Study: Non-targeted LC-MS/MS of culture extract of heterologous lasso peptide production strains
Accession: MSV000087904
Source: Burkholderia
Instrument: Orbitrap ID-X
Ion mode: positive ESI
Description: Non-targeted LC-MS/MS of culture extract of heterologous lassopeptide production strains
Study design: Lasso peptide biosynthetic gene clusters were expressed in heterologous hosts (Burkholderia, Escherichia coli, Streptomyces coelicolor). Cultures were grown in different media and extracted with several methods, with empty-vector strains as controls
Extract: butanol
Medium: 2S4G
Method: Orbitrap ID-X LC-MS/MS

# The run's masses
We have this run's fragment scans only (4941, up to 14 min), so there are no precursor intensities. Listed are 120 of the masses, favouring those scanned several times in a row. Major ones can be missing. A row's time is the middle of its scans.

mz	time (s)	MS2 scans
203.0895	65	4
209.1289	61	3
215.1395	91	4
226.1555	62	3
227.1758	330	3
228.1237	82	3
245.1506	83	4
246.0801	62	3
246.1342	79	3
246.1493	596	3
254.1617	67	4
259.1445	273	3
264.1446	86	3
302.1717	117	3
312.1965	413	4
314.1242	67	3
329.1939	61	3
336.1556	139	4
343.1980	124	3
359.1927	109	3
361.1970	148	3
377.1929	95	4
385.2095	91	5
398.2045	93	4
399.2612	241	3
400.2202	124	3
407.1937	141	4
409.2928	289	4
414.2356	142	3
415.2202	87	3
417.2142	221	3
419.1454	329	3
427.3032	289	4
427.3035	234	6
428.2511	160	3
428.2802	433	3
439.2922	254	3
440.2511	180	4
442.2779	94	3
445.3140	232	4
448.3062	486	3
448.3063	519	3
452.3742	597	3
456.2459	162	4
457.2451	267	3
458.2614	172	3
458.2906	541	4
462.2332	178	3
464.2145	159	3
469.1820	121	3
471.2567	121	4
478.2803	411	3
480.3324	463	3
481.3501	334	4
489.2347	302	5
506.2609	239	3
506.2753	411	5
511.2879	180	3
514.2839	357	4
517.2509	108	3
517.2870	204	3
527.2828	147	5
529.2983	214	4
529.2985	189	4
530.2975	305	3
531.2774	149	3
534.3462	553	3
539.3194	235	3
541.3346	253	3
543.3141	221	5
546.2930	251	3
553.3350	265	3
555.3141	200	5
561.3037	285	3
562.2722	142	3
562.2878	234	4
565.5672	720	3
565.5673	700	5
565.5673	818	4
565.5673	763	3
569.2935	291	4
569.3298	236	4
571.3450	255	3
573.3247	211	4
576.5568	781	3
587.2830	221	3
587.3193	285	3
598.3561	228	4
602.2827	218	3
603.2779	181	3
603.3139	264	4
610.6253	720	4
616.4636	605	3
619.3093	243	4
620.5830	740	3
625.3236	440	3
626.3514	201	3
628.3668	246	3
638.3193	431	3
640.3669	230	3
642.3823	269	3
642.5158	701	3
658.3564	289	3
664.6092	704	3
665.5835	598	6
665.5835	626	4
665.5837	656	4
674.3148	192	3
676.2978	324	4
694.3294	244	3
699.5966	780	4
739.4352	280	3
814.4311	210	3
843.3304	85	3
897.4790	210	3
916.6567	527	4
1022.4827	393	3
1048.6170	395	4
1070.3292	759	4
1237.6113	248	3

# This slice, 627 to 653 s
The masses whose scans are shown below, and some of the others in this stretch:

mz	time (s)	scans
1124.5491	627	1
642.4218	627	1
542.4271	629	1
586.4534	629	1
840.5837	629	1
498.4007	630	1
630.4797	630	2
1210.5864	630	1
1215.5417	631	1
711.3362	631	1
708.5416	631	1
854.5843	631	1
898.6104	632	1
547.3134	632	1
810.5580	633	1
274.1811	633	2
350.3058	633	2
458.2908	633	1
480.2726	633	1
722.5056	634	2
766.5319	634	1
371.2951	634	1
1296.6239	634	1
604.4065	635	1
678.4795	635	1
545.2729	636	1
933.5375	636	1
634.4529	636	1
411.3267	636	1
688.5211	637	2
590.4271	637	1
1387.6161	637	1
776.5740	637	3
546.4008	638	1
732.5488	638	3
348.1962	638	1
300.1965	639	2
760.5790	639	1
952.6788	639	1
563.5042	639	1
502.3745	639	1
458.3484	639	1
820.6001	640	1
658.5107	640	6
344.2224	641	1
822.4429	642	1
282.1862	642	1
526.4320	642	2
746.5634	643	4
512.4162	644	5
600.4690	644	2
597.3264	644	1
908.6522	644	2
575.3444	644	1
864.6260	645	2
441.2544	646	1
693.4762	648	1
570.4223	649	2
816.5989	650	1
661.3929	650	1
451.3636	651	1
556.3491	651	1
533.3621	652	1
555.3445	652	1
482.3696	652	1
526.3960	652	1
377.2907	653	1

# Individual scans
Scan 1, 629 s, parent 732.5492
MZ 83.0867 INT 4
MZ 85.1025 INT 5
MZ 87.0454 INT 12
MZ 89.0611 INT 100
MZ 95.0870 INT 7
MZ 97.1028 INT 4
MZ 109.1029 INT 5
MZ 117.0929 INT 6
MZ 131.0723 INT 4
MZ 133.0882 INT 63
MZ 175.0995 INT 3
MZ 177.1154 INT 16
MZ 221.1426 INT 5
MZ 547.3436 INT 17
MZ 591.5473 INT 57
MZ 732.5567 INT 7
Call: Best ion formula, uncertain: C36H78NO13+. This scan alone may not settle the call.

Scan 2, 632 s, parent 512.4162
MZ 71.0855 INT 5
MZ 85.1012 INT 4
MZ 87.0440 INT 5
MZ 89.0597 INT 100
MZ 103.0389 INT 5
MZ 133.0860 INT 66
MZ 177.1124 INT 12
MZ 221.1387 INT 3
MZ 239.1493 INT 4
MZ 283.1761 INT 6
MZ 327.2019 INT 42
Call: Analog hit: Polidocanol | CCCCCCCCCCCCOCCOCCOCCOCCOCCOCCOCCOCCOCCO | [M+NH4]+ | delta -88.0524 | -C4H8O2. Ion C26H58NO8+, neutral C26H54O8. The link is tentative.

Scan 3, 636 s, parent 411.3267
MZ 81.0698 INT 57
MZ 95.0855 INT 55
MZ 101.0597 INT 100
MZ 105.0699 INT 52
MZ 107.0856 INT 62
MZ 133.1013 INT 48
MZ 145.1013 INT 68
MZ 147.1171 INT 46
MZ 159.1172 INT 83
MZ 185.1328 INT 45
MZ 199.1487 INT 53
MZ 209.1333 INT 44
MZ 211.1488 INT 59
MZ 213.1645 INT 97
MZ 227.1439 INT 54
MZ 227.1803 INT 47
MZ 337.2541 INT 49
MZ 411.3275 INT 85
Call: Formula only (level 4): ion C28H43O2+; adduct uncertain.

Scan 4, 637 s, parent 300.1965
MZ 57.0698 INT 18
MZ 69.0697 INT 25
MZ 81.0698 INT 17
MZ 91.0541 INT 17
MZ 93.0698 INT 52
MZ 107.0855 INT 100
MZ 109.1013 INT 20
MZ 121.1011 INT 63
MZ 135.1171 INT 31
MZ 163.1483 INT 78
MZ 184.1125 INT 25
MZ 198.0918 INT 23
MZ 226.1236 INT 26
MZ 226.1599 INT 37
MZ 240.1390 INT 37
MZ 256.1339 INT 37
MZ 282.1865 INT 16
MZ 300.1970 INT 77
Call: Peaks explained: 163.1483 C12H19+, 121.1011 C9H13+, 107.0855 C8H11+, 93.0698 C7H9+. C19H26NO2+; most likely C19H25NO2 as [M+H]+. No structure assigned. Confidence 0.84.

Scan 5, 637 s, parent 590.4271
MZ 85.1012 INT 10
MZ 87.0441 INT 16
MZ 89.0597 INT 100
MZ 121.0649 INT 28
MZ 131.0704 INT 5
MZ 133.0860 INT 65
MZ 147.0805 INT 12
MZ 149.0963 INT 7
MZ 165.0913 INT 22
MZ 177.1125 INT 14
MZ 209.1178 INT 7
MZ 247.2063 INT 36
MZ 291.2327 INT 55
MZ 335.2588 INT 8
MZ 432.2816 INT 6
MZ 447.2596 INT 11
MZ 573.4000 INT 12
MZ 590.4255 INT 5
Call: Mass differences fit NH3 to 573.4000. Fragment formulas: 291.2327 C19H31O2+, 247.2063 C17H27O+, 165.0913 C10H13O2+, 147.0805 C10H11O+, 121.0649 C8H9O+, 87.0441 C4H7O2+. [M+NH4]+ of C31H56O9; a weak lead is CCCCCCCCCc1ccc(OCCOCCOCCOCCOCCOCCOCCOCCO)cc1 or something close to it. Confidence 0.52.
Chance of each structure for C31H56O9 [M+NH4]+: CCCCCCCCCc1ccc(OCCOCCOCCOCCOCCOCCOCCOCCO)cc1: 0.30; CCCCCCC(C)(C)c1ccc(OCCOCCOCCOCCOCCOCCOCCOCCO)cc1: 0.20; other: 0.50

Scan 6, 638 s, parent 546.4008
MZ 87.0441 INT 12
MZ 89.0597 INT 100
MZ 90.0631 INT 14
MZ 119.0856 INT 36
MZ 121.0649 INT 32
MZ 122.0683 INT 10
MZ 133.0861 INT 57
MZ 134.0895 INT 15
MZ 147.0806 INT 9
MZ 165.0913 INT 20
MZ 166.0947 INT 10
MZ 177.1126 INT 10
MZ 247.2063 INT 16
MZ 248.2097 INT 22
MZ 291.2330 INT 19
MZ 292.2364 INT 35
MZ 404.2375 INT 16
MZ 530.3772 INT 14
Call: Peaks explained: 121.0649 C8H9O+, 119.0856 C9H11+. [M+NH4]+ of C29H52O8; a weak lead is CCCCCCCCCc1ccc(OCCOCCOCCOCCOCCOCCOCCO)cc1 or something close to it. Confidence 0.52.
Chance of each structure for C29H52O8 [M+NH4]+: CCCCCCCCCc1ccc(OCCOCCOCCOCCOCCOCCOCCO)cc1: 0.22; CCCCCCC(C)(C)c1ccc(OCCOCCOCCOCCOCCOCCOCCO)cc1: 0.18; other: 0.60

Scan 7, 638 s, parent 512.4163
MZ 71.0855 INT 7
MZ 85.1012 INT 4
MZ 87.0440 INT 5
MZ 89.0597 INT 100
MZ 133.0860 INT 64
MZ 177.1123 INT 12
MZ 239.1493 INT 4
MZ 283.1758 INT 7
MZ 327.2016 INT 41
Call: C26H58NO8+; most likely C26H54O8 as [M+NH4]+. No structure assigned. Confidence 0.96.

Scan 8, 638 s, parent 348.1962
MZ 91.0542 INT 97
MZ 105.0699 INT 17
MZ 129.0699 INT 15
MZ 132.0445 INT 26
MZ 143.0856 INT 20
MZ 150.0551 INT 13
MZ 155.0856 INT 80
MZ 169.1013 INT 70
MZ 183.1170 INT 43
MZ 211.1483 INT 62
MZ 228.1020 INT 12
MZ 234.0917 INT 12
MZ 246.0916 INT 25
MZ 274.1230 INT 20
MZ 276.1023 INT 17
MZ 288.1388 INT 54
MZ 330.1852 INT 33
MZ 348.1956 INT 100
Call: Composition C23H26NO2+; not identified further. Confidence 0.98.

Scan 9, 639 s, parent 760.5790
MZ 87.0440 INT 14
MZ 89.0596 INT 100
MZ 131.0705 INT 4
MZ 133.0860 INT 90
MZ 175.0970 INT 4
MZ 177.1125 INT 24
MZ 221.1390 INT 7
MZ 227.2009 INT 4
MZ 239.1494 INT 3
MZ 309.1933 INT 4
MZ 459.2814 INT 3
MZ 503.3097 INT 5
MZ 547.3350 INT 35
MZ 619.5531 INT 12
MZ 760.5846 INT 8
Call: Assigned product ions: 619.5531 C36H75O7+, 221.1390 C10H21O5+, 177.1125 C8H17O4+, 133.0860 C6H13O3+, 89.0596 C4H9O2+, 87.0440 C4H7O2+. C38H82NO13+; most likely C38H78O13 as [M+NH4]+. No structure assigned. Confidence 0.81.
Chance of each structure for C38H78O13 [M+NH4]+: CCCCCCCCCCCCCCOCCOCCOCCOCCOCCOCCOCCOCCOCCOCCOCCOCCO: 0.36; CCCCCCCCCCCCC(C)OCCOCCOCCOCCOCCOCCOCCOCCOCCOCCOCCOCCO (in silico): 0.03; other: 0.61

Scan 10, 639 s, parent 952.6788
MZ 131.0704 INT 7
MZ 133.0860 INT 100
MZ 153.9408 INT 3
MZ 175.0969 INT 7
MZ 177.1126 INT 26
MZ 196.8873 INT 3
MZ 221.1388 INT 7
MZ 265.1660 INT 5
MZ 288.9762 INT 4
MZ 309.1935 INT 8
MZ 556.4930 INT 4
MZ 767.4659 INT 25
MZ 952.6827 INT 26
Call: C46H98NO18+; most likely C46H94O18 as [M+NH4]+. No structure assigned. Confidence 0.74.
Chance of each structure for C46H94O18 [M+NH4]+: CCCCCCCCCCCCOCCOCCOCCOCCOCCOCCOCCOCCOCCOCCOCCOCCOCCOCCOCCOCCOCCO: 0.48; other: 0.52

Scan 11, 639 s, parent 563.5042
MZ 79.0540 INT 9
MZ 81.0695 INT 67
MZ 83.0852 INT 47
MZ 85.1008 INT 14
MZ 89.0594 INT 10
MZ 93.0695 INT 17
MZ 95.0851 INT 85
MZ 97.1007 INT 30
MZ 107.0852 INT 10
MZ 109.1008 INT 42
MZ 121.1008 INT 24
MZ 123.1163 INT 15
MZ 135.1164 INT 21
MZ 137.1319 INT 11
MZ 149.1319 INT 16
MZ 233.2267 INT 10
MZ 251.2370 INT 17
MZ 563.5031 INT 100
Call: C36H67O4+; most likely C36H68O5 as [M+H-H2O]+. No structure assigned. Confidence 0.93.

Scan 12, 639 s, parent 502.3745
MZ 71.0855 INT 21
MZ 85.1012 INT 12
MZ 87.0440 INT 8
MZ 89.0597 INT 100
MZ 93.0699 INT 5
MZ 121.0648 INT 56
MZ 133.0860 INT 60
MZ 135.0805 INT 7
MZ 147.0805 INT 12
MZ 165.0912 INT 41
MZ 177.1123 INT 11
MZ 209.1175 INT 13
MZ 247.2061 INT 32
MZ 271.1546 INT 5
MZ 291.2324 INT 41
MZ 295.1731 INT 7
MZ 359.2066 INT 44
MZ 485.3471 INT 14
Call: Assigned product ions: 359.2066 C18H31O7+, 121.0648 C8H9O+. Composition C27H52NO7+; not identified further. Confidence 1.00.

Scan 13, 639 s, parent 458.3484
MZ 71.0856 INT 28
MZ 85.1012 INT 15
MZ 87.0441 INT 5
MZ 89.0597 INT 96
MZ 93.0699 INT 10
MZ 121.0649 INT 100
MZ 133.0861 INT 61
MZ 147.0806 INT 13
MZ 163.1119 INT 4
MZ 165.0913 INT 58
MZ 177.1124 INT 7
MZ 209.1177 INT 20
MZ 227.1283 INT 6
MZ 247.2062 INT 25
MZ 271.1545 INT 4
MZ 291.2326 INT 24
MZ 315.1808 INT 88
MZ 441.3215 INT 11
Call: Mass differences fit NH3 to 441.3215. C25H48NO6+; most likely C25H44O6 as [M+NH4]+. No structure assigned. Confidence 1.00.
Chance of each structure for C25H44O6 [M+NH4]+: CCCCCCC(C)(C)c1ccc(OCCOCCOCCOCCOCCO)cc1: 0.28; CCCCCCCCCc1ccc(OCCOCCOCCOCCOCCO)cc1: 0.14; other: 0.58

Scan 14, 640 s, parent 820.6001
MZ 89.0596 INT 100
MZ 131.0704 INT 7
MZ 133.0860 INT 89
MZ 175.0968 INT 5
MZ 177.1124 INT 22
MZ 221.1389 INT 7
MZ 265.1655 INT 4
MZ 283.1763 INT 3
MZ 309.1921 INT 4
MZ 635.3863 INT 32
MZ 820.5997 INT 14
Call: By mass alone: 133.0860 C6H13O3+, 131.0704 C6H11O3+, 89.0596 C4H9O2+. Commonly read as 133.0860 (polyethylene glycol unit), 89.0596 (polyethylene glycol unit), though other structures fit.

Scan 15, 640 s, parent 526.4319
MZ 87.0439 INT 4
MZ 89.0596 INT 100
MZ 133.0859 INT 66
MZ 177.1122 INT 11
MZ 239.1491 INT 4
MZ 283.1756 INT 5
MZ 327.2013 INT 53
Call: Assigned product ions: 327.2013 C14H31O8+, 283.1756 C12H27O7+, 239.1491 C10H23O6+. C27H60NO8+; most likely C27H56O8 as [M+NH4]+. No structure assigned. Confidence 0.99.
Chance of each structure for C27H56O8 [M+NH4]+: CCCCCCCCCCCCCOCCOCCOCCOCCOCCOCCOCCO: 0.19; CCCCCCCCCCCC(C)OCCOCCOCCOCCOCCOCCOCCO (in silico): 0.10; other: 0.71

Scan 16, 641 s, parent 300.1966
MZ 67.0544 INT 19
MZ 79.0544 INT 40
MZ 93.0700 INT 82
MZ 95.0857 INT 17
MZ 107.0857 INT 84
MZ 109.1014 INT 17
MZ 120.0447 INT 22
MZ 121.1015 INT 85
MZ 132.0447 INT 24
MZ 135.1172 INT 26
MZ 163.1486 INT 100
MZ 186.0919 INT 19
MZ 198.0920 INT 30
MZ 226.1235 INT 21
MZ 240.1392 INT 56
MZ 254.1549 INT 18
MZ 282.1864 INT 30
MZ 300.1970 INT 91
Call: Assigned ions: 163.1486 C12H19+, 121.1015 C9H13+. C19H26NO2+; most likely C19H25NO2 as [M+H]+. No structure assigned. Confidence 0.87.

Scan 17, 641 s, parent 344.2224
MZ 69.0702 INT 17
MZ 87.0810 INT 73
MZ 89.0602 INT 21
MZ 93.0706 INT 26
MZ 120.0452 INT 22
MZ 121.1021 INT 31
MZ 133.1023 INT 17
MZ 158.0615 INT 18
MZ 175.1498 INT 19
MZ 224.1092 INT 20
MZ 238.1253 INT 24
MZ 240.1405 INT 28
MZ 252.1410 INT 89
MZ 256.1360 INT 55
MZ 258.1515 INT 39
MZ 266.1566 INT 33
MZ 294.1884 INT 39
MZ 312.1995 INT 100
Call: Best ion formula, uncertain: C21H30NO3+. Some main peaks are unassigned, so the spectrum may be mixed.

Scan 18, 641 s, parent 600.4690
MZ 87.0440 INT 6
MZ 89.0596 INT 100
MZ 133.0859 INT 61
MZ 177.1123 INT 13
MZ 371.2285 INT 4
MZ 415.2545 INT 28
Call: Fragment formulas: 415.2545 C18H39O10+, 133.0859 C6H13O3+, 89.0596 C4H9O2+. Likely Polidocanol, CCCCCCCCCCCCOCCOCCOCCOCCOCCOCCOCCOCCOCCO or a close isomer (C30H62O10, [M+NH4]+). Confidence 0.86.

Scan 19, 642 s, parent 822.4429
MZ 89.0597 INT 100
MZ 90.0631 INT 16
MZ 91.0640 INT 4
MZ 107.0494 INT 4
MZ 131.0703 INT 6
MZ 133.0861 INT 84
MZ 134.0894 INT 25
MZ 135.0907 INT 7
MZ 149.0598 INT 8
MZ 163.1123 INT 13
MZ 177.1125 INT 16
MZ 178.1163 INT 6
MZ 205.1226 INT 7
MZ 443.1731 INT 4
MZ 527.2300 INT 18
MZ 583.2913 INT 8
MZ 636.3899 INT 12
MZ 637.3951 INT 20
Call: By mass alone: 163.1123 C11H15O+, 133.0861 C6H13O3+, 131.0703 C6H11O3+, 89.0597 C4H9O2+. Commonly read as 133.0861 (polyethylene glycol unit), 89.0597 (polyethylene glycol unit), though other structures fit.

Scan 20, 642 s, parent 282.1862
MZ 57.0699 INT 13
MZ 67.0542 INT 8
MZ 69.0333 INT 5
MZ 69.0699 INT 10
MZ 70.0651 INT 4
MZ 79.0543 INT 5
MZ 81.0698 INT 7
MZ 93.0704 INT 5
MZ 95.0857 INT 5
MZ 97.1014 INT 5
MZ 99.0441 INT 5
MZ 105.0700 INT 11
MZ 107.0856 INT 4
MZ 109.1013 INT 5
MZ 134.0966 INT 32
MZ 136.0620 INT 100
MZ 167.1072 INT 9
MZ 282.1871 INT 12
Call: Best ion formula, uncertain: C19H24NO+. Another ion of the same compound would help confirm this.

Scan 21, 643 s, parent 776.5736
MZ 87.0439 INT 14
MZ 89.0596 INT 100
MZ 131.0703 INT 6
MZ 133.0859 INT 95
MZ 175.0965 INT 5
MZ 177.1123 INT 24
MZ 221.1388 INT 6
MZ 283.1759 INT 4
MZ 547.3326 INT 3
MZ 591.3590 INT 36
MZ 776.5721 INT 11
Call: Best ion formula, uncertain: C38H82NO14+. Confidence 0.50.
Chance of each structure for C38H78O14 [M+NH4]+: CCCCCCCCCCCCOCCOCCOCCOCCOCCOCCOCCOCCOCCOCCOCCOCCOCCO: 0.42; other: 0.58

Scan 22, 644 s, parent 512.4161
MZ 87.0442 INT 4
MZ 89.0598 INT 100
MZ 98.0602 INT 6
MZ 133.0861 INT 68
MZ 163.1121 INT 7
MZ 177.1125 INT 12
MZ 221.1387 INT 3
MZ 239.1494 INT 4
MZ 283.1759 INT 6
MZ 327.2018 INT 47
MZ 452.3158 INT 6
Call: Assigned ions: 327.2018 C14H31O8+, 133.0861 C6H13O3+, 89.0598 C4H9O2+. Composition C26H58NO8+; not identified further. Confidence 0.99.

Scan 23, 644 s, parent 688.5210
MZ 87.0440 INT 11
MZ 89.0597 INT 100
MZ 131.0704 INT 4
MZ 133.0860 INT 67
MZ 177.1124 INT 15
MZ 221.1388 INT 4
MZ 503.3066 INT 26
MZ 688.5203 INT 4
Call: Assigned product ions: 503.3066 C22H47O12+, 133.0860 C6H13O3+, 89.0597 C4H9O2+. Level 3: related to the [M+NH4]+ ion of Polidocanol, CCCCCCCCCCCCOCCOCCOCCOCCOCCOCCOCCOCCOCCO, with +C4H8O2 (+88.0524 Da). Formula C34H70O12, [M+NH4]+. Treat the relationship as a lead only.

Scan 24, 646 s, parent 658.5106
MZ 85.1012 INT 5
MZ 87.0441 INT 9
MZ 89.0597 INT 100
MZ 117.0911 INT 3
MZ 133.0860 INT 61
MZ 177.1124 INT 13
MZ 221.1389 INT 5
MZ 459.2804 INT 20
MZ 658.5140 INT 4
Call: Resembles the [M+NH4]+ spectrum of Polidocanol (CCCCCCCCCCCCOCCOCCOCCOCCOCCOCCOCCOCCOCCO, m/z 600.4681); the precursor differs by +C3H6O. Likely C33H68O11, observed as [M+NH4]+. The formula is firmer than the structure.

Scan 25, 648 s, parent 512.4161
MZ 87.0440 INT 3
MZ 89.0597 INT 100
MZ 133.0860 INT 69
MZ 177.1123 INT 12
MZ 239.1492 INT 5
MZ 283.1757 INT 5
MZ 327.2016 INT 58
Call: C26H58NO8+; most likely C26H54O8 as [M+NH4]+. No structure assigned. Confidence 0.96. Class: Organooxygen compounds.

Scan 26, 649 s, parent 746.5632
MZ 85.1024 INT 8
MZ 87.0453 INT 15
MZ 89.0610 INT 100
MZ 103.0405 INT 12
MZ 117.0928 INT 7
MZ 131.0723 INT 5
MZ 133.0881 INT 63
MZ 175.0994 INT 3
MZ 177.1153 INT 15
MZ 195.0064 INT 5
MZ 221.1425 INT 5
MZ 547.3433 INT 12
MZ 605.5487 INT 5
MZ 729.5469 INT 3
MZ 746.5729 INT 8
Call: Best ion formula, uncertain: C37H80NO13+.

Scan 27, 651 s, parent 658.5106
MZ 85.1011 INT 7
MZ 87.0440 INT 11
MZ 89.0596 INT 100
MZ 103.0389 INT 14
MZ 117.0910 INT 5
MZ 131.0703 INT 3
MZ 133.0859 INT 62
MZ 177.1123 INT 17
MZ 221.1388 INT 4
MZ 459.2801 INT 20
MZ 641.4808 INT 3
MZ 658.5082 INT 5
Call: Level 3: related to the [M+NH4]+ ion of Polidocanol, CCCCCCCCCCCCOCCOCCOCCOCCOCCOCCOCCOCCOCCO, with +C3H6O (+58.0419 Da). That gives C33H68O11 ([M+NH4]+). The formula is firmer than the structure.

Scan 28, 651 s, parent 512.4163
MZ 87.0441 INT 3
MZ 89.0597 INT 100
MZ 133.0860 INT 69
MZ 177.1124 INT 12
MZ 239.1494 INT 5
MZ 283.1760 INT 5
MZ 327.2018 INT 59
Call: Fragment formulas: 133.0860 C6H13O3+, 89.0597 C4H9O2+. C26H58NO8+; most likely C26H54O8 as [M+NH4]+. No structure assigned. Confidence 0.96.

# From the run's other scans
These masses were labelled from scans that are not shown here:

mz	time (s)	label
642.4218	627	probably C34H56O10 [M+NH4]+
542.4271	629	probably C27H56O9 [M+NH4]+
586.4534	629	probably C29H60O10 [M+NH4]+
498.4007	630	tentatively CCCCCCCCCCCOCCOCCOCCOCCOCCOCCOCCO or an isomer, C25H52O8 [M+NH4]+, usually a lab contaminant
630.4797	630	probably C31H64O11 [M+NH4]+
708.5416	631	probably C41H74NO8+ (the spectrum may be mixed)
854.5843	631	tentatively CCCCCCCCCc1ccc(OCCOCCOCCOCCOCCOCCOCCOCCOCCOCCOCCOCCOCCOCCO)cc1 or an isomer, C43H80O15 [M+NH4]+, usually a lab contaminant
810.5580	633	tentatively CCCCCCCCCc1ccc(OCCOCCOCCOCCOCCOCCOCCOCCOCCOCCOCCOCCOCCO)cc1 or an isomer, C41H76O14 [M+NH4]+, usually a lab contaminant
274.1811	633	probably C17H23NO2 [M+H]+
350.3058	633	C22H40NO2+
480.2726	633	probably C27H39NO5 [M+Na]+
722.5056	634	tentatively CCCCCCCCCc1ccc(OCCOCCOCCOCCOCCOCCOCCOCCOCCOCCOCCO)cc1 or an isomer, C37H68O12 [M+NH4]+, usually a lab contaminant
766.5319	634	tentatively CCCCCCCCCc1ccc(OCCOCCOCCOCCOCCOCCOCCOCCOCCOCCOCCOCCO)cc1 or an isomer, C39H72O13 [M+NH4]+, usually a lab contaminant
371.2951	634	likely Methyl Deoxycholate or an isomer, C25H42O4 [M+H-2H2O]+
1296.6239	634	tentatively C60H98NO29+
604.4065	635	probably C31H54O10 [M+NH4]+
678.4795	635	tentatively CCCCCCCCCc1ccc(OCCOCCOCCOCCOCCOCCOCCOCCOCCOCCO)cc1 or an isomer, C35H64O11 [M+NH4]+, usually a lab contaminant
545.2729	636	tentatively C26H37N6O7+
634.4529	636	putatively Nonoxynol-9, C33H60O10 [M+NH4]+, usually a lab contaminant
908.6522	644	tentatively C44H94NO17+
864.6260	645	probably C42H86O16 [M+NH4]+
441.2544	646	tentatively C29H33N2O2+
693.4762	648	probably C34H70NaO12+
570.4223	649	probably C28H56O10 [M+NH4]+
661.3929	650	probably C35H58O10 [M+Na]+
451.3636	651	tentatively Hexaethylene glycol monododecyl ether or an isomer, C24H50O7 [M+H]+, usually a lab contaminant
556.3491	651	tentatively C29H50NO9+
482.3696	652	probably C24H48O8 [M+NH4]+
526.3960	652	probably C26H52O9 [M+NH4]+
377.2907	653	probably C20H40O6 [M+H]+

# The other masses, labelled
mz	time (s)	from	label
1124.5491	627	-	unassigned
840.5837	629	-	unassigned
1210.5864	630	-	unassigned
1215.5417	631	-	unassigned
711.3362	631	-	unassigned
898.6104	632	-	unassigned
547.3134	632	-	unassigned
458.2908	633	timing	probably [M+H]+ of the molecule that gives 480.2726 (C27H39NO5)
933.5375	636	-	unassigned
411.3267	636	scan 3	C28H43O2+
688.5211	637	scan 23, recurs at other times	probably C34H70O12 [M+NH4]+ (perhaps background, or a peak's tail)
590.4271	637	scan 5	tentatively CCCCCCCCCc1ccc(OCCOCCOCCOCCOCCOCCOCCOCCO)cc1 or an isomer, C31H56O9 [M+NH4]+, usually a lab contaminant
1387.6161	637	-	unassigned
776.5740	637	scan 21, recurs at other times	tentatively C38H82NO14+ (perhaps background, or a peak's tail)
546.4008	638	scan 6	tentatively CCCCCCCCCc1ccc(OCCOCCOCCOCCOCCOCCOCCO)cc1 or an isomer, C29H52O8 [M+NH4]+, usually a lab contaminant
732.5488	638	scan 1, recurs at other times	tentatively C36H78NO13+ (perhaps background, or a peak's tail)
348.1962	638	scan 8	C23H26NO2+
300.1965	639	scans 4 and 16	probably C19H25NO2 [M+H]+
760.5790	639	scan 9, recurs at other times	probably C38H78O13 [M+NH4]+ (perhaps background, or a peak's tail)
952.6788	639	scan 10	probably C46H94O18 [M+NH4]+
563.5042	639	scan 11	probably C36H68O5 [M+H-H2O]+
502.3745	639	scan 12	C27H52NO7+
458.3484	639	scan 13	probably C25H44O6 [M+NH4]+
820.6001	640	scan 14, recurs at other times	unassigned (perhaps background, or a peak's tail)
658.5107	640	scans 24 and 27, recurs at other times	probably C33H68O11 [M+NH4]+ (perhaps background, or a peak's tail)
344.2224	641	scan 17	tentatively C21H30NO3+ (the spectrum may be mixed)
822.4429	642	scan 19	unassigned
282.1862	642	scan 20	tentatively C19H24NO+
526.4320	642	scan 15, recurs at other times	probably C27H56O8 [M+NH4]+ (perhaps background, or a peak's tail)
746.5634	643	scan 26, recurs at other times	tentatively C37H80NO13+ (perhaps background, or a peak's tail)
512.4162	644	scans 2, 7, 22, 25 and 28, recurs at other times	probably C26H54O8 [M+NH4]+ (perhaps background, or a peak's tail)
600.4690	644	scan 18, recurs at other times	likely Polidocanol or an isomer, C30H62O10 [M+NH4]+, usually a lab contaminant (perhaps background, or a peak's tail)
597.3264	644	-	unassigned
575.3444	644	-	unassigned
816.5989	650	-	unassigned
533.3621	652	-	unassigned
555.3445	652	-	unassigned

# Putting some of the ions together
- At 633 s, 2 masses probably come from one molecule, C27H39NO5: 480.2726 [M+Na]+ and 458.2908 [M+H]+.